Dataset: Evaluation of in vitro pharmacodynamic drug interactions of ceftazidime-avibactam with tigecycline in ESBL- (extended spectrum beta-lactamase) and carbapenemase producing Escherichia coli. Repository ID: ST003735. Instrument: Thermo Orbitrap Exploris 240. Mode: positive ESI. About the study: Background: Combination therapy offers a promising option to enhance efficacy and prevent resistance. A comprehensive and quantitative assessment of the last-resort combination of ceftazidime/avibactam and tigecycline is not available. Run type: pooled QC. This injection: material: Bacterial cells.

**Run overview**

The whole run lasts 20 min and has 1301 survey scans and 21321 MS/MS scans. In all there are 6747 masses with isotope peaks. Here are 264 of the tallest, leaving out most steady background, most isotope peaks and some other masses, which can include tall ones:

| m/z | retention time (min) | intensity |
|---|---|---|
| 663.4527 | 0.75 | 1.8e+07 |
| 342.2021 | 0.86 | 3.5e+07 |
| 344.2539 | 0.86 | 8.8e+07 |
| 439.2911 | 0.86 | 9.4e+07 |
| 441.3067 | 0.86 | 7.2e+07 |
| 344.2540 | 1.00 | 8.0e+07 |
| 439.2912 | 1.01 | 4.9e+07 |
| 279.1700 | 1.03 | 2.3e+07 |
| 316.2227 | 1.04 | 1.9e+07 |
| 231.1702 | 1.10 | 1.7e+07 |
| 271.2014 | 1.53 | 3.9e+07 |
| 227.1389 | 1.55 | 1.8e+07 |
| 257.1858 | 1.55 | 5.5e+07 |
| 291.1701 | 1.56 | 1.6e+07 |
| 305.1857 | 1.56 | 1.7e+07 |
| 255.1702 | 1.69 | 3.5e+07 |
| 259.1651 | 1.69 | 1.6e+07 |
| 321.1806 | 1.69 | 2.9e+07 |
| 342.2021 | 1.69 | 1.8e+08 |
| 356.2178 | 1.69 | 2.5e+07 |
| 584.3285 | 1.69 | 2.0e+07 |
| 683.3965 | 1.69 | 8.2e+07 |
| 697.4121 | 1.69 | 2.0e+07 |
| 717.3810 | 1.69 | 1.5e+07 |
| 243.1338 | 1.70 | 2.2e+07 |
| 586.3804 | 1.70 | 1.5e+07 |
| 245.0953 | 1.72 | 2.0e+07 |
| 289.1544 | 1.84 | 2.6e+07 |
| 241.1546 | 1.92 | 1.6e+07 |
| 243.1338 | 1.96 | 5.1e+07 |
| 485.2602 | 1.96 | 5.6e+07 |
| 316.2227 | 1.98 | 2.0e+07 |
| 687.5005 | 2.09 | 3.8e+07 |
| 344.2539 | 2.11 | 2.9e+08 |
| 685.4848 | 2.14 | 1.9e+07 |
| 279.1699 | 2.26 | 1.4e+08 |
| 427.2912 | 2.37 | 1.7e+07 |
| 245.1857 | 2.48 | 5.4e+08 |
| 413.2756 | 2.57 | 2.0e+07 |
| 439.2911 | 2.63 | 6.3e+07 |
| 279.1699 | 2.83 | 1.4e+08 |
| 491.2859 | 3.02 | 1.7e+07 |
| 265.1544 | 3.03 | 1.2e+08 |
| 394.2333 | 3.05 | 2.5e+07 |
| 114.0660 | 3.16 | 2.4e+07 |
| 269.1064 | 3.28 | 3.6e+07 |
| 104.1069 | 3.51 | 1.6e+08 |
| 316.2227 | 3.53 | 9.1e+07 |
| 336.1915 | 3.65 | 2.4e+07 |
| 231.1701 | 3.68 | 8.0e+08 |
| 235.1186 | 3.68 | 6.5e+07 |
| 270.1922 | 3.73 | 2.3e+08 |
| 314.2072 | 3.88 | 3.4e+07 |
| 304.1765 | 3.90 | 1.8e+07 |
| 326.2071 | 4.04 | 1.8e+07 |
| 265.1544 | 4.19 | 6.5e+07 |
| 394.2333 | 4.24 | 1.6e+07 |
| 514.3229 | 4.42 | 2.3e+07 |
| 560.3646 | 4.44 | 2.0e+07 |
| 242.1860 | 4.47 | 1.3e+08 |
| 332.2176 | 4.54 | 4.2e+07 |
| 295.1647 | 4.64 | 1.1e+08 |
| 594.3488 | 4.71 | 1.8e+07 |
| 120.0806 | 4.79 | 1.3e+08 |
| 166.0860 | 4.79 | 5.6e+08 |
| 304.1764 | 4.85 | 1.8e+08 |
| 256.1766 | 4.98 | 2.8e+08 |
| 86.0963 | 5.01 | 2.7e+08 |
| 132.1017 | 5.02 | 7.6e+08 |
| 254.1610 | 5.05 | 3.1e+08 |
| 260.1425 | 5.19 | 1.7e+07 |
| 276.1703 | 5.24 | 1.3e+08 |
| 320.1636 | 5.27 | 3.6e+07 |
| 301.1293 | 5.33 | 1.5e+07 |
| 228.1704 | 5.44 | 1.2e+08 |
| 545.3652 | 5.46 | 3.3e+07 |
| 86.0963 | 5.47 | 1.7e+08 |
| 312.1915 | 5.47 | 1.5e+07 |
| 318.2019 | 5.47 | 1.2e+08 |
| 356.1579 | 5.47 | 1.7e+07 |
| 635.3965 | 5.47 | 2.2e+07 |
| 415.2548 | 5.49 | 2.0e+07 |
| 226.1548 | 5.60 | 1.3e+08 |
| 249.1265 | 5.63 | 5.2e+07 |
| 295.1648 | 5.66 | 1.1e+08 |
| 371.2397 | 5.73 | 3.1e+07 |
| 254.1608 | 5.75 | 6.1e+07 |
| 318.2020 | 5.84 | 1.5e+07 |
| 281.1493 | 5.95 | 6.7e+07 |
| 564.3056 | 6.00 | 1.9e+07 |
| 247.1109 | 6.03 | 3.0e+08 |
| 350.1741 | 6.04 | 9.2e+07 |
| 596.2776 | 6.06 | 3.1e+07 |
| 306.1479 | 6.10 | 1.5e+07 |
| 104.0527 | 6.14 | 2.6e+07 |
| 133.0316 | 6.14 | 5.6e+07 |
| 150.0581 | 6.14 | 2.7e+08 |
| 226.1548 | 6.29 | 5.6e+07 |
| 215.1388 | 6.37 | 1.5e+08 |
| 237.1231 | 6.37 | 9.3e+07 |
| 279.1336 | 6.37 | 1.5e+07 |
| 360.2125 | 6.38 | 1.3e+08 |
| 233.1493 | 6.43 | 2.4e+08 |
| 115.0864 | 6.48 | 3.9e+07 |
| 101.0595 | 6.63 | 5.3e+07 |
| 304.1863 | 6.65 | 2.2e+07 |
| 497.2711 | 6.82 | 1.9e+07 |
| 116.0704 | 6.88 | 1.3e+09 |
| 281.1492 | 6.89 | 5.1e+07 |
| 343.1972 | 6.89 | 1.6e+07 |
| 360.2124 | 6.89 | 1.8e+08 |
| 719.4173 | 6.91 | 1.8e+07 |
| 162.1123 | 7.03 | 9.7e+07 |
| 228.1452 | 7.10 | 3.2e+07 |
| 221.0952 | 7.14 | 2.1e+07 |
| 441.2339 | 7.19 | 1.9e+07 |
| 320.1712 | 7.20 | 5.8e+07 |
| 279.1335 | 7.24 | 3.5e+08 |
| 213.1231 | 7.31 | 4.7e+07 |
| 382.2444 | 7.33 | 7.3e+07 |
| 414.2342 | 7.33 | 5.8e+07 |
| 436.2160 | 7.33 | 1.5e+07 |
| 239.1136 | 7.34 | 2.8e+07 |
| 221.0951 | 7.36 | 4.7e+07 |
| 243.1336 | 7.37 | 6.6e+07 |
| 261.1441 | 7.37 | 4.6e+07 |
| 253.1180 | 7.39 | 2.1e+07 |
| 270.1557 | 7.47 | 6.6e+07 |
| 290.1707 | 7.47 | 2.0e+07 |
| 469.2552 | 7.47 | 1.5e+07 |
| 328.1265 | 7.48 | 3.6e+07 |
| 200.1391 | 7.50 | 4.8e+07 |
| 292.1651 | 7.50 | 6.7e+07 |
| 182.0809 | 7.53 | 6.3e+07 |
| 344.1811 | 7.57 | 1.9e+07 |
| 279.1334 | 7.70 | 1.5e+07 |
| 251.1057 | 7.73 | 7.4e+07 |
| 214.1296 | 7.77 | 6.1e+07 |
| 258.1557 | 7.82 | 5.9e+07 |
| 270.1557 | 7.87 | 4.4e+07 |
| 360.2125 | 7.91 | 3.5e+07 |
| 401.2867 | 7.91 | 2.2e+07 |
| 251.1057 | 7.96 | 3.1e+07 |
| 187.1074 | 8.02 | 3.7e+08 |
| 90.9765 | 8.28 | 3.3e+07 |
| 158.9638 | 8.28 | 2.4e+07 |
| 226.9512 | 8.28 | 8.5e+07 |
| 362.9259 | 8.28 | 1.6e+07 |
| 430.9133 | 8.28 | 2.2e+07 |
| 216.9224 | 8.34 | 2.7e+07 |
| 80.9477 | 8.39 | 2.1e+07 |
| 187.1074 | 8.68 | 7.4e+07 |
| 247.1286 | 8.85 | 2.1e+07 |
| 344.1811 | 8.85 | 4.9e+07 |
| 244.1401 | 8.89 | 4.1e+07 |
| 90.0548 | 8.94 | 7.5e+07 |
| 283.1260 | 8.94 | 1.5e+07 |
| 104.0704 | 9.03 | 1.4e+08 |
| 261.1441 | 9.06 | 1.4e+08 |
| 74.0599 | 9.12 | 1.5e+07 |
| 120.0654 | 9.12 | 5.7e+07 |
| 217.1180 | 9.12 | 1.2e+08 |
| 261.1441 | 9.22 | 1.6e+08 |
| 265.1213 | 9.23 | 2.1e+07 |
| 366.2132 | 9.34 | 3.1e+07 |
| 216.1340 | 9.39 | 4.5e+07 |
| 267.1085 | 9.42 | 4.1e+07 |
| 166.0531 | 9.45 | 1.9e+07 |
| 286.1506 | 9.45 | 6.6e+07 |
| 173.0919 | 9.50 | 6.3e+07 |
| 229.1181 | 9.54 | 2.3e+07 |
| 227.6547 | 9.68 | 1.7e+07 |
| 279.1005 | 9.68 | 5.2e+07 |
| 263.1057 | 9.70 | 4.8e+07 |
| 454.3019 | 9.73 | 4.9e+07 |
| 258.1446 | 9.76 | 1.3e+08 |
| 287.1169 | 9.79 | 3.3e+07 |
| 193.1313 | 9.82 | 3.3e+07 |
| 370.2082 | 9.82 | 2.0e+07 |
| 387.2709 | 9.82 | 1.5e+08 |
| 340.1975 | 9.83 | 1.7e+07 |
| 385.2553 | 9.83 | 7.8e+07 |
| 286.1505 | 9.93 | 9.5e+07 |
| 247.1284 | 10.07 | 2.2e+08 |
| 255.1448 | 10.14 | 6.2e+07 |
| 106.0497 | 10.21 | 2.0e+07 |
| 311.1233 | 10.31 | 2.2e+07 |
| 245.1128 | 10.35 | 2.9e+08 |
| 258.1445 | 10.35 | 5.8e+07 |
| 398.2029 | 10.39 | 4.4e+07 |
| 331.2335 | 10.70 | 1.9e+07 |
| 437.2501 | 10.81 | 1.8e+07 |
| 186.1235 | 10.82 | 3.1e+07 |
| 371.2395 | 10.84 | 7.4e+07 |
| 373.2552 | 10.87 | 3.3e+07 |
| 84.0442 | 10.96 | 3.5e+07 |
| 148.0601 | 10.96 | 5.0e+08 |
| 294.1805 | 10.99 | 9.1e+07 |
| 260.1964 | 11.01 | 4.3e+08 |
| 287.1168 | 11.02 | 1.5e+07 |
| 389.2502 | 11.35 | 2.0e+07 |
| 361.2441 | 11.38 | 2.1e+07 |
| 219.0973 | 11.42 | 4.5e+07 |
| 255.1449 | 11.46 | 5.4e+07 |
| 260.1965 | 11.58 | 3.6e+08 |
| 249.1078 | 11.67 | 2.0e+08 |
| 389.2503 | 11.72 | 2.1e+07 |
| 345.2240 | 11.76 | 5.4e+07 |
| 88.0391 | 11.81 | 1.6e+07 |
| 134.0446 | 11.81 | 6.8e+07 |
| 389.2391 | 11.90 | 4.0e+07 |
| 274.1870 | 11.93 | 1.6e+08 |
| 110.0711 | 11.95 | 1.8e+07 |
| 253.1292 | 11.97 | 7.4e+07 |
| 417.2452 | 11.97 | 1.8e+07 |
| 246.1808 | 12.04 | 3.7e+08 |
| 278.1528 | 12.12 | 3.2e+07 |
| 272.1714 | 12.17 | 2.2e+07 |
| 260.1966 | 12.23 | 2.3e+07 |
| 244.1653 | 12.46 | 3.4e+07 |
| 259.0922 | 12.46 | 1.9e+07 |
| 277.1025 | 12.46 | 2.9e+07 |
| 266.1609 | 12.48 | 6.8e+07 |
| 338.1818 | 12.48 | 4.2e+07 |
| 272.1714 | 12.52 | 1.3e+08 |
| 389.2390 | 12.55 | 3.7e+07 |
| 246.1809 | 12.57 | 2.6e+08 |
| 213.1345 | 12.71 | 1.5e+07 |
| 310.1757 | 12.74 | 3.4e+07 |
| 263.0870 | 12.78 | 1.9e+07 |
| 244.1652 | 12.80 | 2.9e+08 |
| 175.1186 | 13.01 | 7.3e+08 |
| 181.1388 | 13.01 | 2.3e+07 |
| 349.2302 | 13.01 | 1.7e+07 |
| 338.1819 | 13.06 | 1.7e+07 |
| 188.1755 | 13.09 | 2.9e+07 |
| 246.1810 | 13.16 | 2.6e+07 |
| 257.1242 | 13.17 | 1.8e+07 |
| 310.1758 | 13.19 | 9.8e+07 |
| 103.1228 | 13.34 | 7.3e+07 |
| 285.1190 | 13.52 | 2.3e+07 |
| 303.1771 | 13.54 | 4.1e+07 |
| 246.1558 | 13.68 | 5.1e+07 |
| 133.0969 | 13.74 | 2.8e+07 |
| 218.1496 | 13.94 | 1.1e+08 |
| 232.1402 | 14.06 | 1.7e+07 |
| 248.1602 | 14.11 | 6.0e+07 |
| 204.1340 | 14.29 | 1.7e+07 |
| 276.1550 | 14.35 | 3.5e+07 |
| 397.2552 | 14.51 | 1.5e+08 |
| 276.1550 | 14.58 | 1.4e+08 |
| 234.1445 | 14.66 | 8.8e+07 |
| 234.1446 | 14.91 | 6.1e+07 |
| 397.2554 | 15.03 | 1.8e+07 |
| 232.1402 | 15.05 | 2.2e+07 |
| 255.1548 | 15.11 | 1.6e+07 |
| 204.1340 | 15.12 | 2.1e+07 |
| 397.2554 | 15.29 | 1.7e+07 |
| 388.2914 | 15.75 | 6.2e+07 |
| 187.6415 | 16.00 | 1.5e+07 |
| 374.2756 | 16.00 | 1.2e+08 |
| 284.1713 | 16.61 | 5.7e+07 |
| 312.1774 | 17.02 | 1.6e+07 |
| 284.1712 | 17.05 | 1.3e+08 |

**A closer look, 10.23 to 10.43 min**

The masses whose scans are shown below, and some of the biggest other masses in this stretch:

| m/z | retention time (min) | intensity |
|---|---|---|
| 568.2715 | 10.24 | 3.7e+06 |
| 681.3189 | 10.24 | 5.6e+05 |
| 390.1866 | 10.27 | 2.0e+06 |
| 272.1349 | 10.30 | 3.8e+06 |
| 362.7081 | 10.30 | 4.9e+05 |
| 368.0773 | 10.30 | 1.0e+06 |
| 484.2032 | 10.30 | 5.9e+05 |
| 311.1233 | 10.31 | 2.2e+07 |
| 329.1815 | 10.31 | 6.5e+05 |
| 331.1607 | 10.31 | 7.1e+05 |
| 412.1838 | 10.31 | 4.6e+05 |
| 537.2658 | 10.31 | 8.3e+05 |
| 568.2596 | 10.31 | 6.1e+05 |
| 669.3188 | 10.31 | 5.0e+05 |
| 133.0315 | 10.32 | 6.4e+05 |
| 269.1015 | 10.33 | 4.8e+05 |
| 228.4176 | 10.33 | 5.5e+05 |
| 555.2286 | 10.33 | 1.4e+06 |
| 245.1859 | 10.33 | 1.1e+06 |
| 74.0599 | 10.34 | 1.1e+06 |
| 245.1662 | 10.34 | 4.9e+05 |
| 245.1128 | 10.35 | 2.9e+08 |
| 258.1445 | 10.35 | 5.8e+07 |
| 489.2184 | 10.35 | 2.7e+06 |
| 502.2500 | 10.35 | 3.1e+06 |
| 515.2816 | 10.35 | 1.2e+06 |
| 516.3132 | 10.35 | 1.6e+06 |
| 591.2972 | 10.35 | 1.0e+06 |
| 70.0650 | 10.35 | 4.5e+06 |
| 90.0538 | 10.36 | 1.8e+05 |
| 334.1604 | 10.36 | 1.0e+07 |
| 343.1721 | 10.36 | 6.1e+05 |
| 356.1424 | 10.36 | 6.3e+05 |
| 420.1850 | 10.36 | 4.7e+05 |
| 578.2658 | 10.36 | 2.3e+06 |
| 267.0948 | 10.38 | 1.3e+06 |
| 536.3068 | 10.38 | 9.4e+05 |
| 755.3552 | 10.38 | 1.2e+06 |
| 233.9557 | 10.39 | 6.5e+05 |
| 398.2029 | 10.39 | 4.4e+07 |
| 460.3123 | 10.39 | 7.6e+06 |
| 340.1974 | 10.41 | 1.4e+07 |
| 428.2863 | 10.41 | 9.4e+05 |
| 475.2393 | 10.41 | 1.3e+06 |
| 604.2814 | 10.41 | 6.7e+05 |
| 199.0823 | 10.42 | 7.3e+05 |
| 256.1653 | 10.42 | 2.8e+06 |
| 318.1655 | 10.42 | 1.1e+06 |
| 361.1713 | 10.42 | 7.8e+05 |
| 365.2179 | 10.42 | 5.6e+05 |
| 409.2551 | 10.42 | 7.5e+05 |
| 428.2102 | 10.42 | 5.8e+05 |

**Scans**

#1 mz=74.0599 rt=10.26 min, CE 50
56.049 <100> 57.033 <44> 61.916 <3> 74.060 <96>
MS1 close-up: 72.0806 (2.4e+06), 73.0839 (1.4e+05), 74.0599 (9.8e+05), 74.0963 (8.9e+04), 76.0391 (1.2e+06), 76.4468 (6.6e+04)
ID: Composition C3H8NO+; not identified further. May be an in-source fragment.
Peak formulas, by exact mass:
- 56.049 = C3H6N+ loss of H2O
- 57.033 = C3H5O+ loss of NH3
- 74.060 = C3H8NO+ (precursor)

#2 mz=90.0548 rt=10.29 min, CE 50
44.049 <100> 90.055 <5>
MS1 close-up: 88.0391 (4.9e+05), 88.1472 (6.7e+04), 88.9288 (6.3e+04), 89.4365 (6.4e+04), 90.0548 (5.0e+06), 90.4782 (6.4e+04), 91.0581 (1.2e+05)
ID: Composition C3H8NO2+; not identified further. This scan alone may not settle the call.
Peak formulas, by exact mass:
- 44.049 = C2H6N+ loss of CH2O2
- 90.055 = C3H8NO2+ (precursor)
Ranked candidates for C3H7NO2 [M+H]+:
- Alanine, CC(N)C(=O)O: 31%
- none of these: 69%

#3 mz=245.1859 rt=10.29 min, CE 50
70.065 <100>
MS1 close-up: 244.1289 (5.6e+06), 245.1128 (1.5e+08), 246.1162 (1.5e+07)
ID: Likely formula C12H24N2O3 ([M+H]+, ion C12H25N2O3+). Likely class: Carboxylic acids and derivatives. This scan alone may not settle the call. The spectrum may be mixed.
Peak formulas, by exact mass:
- 70.065 = C4H8N+

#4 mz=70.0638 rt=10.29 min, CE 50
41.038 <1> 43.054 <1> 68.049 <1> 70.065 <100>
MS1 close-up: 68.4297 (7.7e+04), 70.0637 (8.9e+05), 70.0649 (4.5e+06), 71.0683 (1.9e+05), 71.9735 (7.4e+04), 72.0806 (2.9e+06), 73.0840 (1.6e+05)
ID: Best ion formula, uncertain: C4H8N+.
Peak formulas, by exact mass:
- 41.038 = C3H5+ loss of CH3N
- 43.054 = C3H7+ loss of HCN
- 70.065 = C4H8N+ (precursor)

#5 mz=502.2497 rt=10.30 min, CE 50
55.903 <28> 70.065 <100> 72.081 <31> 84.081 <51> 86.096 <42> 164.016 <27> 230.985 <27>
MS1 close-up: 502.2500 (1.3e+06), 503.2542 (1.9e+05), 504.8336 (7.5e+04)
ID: Composition C21H36N5O9+; not identified further.
Peak formulas, by exact mass:
- 70.065 = C4H8N+
- 72.081 = C4H10N+
- 84.081 = C5H10N+
- 86.096 = C5H12N+

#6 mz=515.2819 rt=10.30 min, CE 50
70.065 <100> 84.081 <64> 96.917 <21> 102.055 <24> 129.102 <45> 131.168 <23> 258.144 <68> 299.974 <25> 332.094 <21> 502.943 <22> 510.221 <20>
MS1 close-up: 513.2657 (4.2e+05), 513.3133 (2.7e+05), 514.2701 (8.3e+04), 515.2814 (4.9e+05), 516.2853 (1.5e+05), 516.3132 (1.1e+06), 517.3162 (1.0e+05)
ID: Possibly a dimer of the ion at 258.144. By mass alone: 129.102 C6H13N2O+, 102.055 C4H8NO2+, 84.081 C5H10N+, 70.065 C4H8N+. Possible markers: 84.081 (lysine or pipecolate immonium), 70.065 (proline immonium). No confident formula. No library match.

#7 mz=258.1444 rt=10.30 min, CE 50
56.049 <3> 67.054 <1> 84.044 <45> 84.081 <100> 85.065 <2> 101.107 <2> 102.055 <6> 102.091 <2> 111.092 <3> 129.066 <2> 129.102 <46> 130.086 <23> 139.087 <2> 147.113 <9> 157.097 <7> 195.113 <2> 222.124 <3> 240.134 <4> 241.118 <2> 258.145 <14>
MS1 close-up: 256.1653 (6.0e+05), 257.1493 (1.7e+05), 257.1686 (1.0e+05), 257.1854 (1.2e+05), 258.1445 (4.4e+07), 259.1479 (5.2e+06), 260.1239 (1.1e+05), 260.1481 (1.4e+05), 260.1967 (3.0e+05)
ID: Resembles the [M+H]+ spectrum of a known compound (NC(CCCCNC(=O)CCC(N)C(=O)O)C(=O)O, m/z 276.1554); the precursor differs by -H2O. That gives C11H20N3O4+. The link is tentative.
Peak formulas, by exact mass:
- 56.049 = C3H6N+
- 84.044 = C4H6NO+
- 84.081 = C5H10N+
- 101.107 = C5H13N2+
- 102.055 = C4H8NO2+
- 102.091 = C5H12NO+
- 111.092 = C6H11N2+
- 129.102 = C6H13N2O+
- 130.086 = C6H12NO2+
- 147.113 = C6H15N2O2+
- 195.113 = C10H15N2O2+ loss of CH5NO2
- 240.134 = C11H18N3O3+ loss of H2O
- 241.118 = C11H17N2O4+ loss of NH3
- 258.145 = C11H20N3O4+ (precursor)

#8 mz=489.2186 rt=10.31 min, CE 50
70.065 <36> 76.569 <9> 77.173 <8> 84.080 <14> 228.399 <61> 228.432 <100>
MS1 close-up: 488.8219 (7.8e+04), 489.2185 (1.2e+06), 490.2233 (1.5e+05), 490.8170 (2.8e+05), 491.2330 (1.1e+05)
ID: Composition C20H33N4O10+; not identified further. Another ion of the same compound would help confirm this. Much of the strong signal is not assigned to this ion.

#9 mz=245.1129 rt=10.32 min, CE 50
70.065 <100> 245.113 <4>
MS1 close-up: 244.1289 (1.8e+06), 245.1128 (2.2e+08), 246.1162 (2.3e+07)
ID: Likely formula C10H16N2O5 ([M+H]+, ion C10H17N2O5+). Likely class: Carboxylic acids and derivatives. This scan alone may not settle the call.
Peak formulas, by exact mass:
- 70.065 = C4H8N+
- 245.113 = C10H17N2O5+ (precursor)
Ranked candidates:
- Prolylglutamic acid, O=C(O)CCC(NC(=O)C1CCCN1)C(=O)O as [M+H]+: 25%
- CC(CO)C(N)C(=O)NC(CCC(=O)O)C(=O)O as [M+H-H2O]+ (in silico): 3%
- none of these: 72%

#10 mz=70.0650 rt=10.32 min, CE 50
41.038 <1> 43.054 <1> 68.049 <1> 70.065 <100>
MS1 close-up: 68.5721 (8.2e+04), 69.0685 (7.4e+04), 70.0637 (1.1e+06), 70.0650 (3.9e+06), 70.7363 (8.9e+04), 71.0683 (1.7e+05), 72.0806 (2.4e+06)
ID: Composition C4H8N+; not identified further. May be an in-source fragment.
Peak formulas, by exact mass:
- 41.038 = C3H5+ loss of CH3N
- 43.054 = C3H7+ loss of HCN
- 70.065 = C4H8N+ (precursor)

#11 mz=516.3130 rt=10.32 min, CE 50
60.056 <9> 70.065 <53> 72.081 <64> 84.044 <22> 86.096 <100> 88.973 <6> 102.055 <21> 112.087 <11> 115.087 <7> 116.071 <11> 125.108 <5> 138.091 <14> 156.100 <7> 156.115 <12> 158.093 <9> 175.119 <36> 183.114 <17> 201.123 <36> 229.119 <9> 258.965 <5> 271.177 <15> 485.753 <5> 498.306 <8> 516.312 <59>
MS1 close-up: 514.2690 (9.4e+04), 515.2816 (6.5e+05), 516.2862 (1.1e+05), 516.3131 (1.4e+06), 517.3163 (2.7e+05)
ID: Likely formula C22H41N7O7 ([M+H]+, ion C22H42N7O7+). Likely class: Polypeptides.
Peak formulas, by exact mass:
- 70.065 = C4H8N+
- 72.081 = C4H10N+
- 84.044 = C4H6NO+
- 86.096 = C5H12N+
- 102.055 = C4H8NO2+
- 112.087 = C5H10N3+
- 115.087 = C5H11N2O+
- 116.071 = C5H10NO2+
- 125.108 = C7H13N2+
- 138.091 = C8H12NO+
- 158.093 = C6H12N3O2+
- 175.119 = C6H15N4O2+
- 201.123 = C9H17N2O3+
- 229.119 = C11H13N6+
- 271.177 = C12H23N4O3+
- 516.312 = C22H42N7O7+ (precursor)
Ranked candidates for C22H41N7O7 [M+H]+:
- CCC(C)C(NC(=O)C(NC(=O)C(N)CCC(=O)O)C(C)C)C(=O)NC(CCCNC(=N)N)C(=O)O (in silico): 13%
- none of these: 87%

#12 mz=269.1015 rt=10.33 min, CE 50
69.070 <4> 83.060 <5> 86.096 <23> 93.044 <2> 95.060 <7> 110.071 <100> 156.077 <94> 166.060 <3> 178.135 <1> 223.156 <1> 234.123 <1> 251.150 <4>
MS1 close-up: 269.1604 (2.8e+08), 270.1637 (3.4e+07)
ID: Best ion formula, uncertain: C10H16N2NaO5+. What was isolated is the M+2 isotope of that ion. The spectrum may be mixed.

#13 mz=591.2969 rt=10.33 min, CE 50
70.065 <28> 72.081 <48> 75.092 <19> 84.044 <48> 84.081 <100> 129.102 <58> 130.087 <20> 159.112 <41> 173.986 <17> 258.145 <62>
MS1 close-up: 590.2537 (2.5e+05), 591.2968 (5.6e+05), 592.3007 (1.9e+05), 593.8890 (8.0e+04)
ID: Composition C24H43N6O11+; not identified further. Likely class: Carboxylic acids and derivatives.
Peak formulas, by exact mass:
- 70.065 = C4H8N+
- 72.081 = C4H10N+
- 75.092 = C3H11N2+
- 84.044 = C4H6NO+
- 84.081 = C5H10N+
- 129.102 = C6H13N2O+
- 130.087 = C6H12NO2+
- 159.112 = C7H15N2O2+
- 258.145 = C11H20N3O4+

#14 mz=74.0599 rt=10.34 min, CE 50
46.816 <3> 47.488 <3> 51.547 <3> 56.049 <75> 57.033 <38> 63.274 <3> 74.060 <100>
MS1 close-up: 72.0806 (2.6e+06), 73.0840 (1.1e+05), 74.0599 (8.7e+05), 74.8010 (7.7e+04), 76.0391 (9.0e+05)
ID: Likely formula C3H7NO ([M+H]+, ion C3H8NO+).
Peak formulas, by exact mass:
- 56.049 = C3H6N+ loss of H2O
- 57.033 = C3H5O+ loss of NH3
- 74.060 = C3H8NO+ (precursor)
Ranked candidates for C3H7NO [M+H]+:
- Aminoacetone, CC(=O)CN: 39%
- Propanamide, CCC(N)=O: 9%
- 2-aminoprop-2-en-1-ol, C=C(N)CO: 3%
- none of these: 49%

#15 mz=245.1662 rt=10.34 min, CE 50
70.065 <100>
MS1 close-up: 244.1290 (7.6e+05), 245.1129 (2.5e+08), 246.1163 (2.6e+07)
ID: Best ion formula, uncertain: C12H23N2O3+. What was isolated is the M+2 isotope of that ion. The spectrum may be mixed.

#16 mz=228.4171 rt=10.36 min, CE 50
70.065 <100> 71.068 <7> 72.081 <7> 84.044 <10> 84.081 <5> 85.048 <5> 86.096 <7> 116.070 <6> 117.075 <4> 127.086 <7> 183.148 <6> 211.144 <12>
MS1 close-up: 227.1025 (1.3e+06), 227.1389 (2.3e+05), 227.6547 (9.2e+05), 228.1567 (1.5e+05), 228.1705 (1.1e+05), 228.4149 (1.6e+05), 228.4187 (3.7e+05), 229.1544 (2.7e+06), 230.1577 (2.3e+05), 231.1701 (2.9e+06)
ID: No confident formula. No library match. The spectrum may be mixed.

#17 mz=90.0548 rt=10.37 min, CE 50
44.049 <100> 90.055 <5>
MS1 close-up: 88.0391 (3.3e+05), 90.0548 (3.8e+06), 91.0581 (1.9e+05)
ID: Likely formula C3H7NO2 ([M+H]+, ion C3H8NO2+). This scan alone may not settle the call.
Peak formulas, by exact mass:
- 44.049 = C2H6N+ loss of CH2O2
- 90.055 = C3H8NO2+ (precursor)
Ranked candidates for C3H7NO2 [M+H]+:
- Alanine, CC(N)C(=O)O: 31%
- Sarcosine, CNCC(=O)O: 3%
- beta-Alanine, NCCC(=O)O: 3%
- none of these: 63%

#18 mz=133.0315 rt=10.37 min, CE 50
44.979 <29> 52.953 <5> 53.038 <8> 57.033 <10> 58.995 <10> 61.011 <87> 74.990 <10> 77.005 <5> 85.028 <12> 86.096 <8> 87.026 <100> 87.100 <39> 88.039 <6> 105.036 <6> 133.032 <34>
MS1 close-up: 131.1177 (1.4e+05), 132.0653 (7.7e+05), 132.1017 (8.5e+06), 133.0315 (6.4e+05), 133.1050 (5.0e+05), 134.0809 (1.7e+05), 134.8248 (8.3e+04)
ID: Likely formula C5H8O2S ([M+H]+, ion C5H9O2S+).
Peak formulas, by exact mass:
- 44.979 = CHS+ loss of C4H8O2
- 53.038 = C4H5+ loss of CH4O2S
- 57.033 = C3H5O+ loss of C2H4OS
- 58.995 = C2H3S+ loss of C3H6O2
- 61.011 = C2H5S+ loss of C3H4O2
- 74.990 = C2H3OS+ loss of C3H6O
- 77.005 = C2H5OS+ loss of C3H4O
- 85.028 = C4H5O2+ loss of CH4S
- 87.026 = C4H7S+ loss of CH2O2
- 105.036 = C4H9OS+ loss of CO
- 133.032 = C5H9O2S+ (precursor)
Ranked candidates for C5H8O2S [M+H]+:
- 3-methylsulfanyloxolan-2-one, CSC1CCOC1=O: 19%
- none of these: 81%

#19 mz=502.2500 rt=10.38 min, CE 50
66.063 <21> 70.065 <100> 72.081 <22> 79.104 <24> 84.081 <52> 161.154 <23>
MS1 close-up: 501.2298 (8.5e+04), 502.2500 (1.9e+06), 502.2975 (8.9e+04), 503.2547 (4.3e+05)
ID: Composition C21H36N5O9+; not identified further. Likely class: Polypeptides. This scan alone may not settle the call.
Peak formulas, by exact mass:
- 70.065 = C4H8N+
- 72.081 = C4H10N+
- 84.081 = C5H10N+
- 161.154 = C9H21O2+

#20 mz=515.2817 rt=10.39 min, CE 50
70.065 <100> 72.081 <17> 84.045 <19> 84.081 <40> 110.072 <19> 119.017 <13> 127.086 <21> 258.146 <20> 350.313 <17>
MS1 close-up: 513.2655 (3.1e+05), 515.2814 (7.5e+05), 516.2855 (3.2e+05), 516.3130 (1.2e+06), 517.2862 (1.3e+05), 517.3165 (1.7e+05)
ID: By mass alone: 84.081 C5H10N+, 84.045 C4H6NO+, 72.081 C4H10N+, 70.065 C4H8N+. Possible markers: 84.081 (lysine or pipecolate immonium), 84.045 (glutamate or glutamine fragment), 70.065 (proline immonium). No confident formula. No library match.

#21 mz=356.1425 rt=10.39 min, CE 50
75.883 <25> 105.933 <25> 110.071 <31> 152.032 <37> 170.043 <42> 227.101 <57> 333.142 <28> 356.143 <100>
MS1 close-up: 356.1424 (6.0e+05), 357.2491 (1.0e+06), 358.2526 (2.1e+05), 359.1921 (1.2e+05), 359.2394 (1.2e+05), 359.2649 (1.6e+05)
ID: Composition C13H23N3NaO7+; not identified further. This scan alone may not settle the call.

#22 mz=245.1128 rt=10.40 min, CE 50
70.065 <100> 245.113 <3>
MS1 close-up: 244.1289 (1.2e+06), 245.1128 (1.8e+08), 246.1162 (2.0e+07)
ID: Likely formula C10H16N2O5 ([M+H]+, ion C10H17N2O5+). This scan alone may not settle the call.
Peak formulas, by exact mass:
- 70.065 = C4H8N+
- 245.113 = C10H17N2O5+ (precursor)
Ranked candidates for C10H16N2O5 [M+H]+:
- Prolylglutamic acid, O=C(O)CCC(NC(=O)C1CCCN1)C(=O)O: 37%
- none of these: 63%

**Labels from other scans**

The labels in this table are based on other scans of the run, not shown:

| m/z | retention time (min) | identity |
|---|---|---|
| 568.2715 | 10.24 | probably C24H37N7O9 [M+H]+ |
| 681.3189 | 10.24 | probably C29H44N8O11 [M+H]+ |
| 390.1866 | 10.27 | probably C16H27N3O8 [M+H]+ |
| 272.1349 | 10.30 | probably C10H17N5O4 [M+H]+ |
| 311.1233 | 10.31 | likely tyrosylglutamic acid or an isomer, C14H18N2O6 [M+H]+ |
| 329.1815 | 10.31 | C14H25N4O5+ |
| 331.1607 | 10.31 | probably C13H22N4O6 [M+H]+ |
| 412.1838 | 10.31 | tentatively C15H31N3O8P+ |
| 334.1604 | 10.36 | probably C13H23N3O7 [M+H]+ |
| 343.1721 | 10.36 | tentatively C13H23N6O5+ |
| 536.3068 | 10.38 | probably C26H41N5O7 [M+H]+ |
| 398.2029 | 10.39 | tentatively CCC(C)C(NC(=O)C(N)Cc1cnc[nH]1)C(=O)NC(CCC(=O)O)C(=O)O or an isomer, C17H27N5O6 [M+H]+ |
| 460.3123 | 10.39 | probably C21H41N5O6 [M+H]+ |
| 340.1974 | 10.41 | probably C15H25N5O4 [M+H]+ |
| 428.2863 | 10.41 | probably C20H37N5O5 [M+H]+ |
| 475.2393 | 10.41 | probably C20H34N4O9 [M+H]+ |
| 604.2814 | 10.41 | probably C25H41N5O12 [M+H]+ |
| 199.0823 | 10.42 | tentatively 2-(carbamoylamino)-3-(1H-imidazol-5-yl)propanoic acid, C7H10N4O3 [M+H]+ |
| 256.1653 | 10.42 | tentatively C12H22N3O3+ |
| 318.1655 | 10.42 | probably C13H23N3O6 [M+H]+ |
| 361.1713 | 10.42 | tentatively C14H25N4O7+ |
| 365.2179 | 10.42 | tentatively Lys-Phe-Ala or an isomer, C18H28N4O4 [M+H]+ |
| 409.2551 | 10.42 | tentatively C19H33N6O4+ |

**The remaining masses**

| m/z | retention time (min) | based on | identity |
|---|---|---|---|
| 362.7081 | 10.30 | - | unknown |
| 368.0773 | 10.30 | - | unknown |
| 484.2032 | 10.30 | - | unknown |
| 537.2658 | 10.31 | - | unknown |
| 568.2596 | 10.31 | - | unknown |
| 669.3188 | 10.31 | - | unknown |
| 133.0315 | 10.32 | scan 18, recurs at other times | probably C5H8O2S [M+H]+ (perhaps background, or a peak's tail) |
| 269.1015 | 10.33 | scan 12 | perhaps an isotope peak of C10H16N2NaO5+ |
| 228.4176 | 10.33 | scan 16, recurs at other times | unknown (perhaps background, or a peak's tail) |
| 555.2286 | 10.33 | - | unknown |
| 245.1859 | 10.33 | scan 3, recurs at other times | probably C12H24N2O3 [M+H]+ (the spectrum may be mixed) (perhaps background, or a peak's tail) |
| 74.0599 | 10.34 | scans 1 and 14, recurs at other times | probably C3H7NO [M+H]+ (perhaps background, or a peak's tail) |
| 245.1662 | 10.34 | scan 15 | perhaps an isotope peak of C12H23N2O3+ |
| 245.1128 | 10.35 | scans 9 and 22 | probably C10H16N2O5 [M+H]+ |
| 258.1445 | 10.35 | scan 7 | C11H20N3O4+ |
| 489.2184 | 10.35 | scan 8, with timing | probably [2M+H]+ of the molecule that gives 245.1128 (C10H16N2O5) |
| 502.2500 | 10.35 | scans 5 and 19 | C21H36N5O9+ |
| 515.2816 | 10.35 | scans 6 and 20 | unknown |
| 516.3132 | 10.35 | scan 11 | probably C22H41N7O7 [M+H]+ |
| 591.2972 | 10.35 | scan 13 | C24H43N6O11+ |
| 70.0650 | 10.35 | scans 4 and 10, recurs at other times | tentatively C4H8N+ (perhaps background, or a peak's tail) |
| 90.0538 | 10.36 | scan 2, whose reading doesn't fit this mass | unknown |
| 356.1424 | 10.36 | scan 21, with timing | probably [M+Na]+ of the molecule that gives 334.1604 (C13H23N3O7) |
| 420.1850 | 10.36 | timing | probably [M+Na]+ of the molecule that gives 398.2029 (C17H27N5O6) |
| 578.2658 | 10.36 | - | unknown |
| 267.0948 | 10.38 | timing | probably [M+Na]+ of the molecule that gives 245.1128 (C10H16N2O5) |
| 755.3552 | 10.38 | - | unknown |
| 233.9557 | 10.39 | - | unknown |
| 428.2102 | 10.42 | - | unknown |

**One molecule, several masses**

- At 10.35 min, 3 masses probably come from one molecule, C10H16N2O5: 245.1128 [M+H]+, 267.0948 [M+Na]+ and 489.2184 [2M+H]+.
- At 10.36 min, 2 masses probably come from one molecule, C13H23N3O7: 334.1604 [M+H]+ and 356.1424 [M+Na]+.
- At 10.39 min, 2 masses probably come from one molecule, tentatively CCC(C)C(NC(=O)C(N)Cc1cnc[nH]1)C(=O)NC(CCC(=O)O)C(=O)O or an isomer (C17H27N5O6): 398.2029 [M+H]+ and 420.1850 [M+Na]+.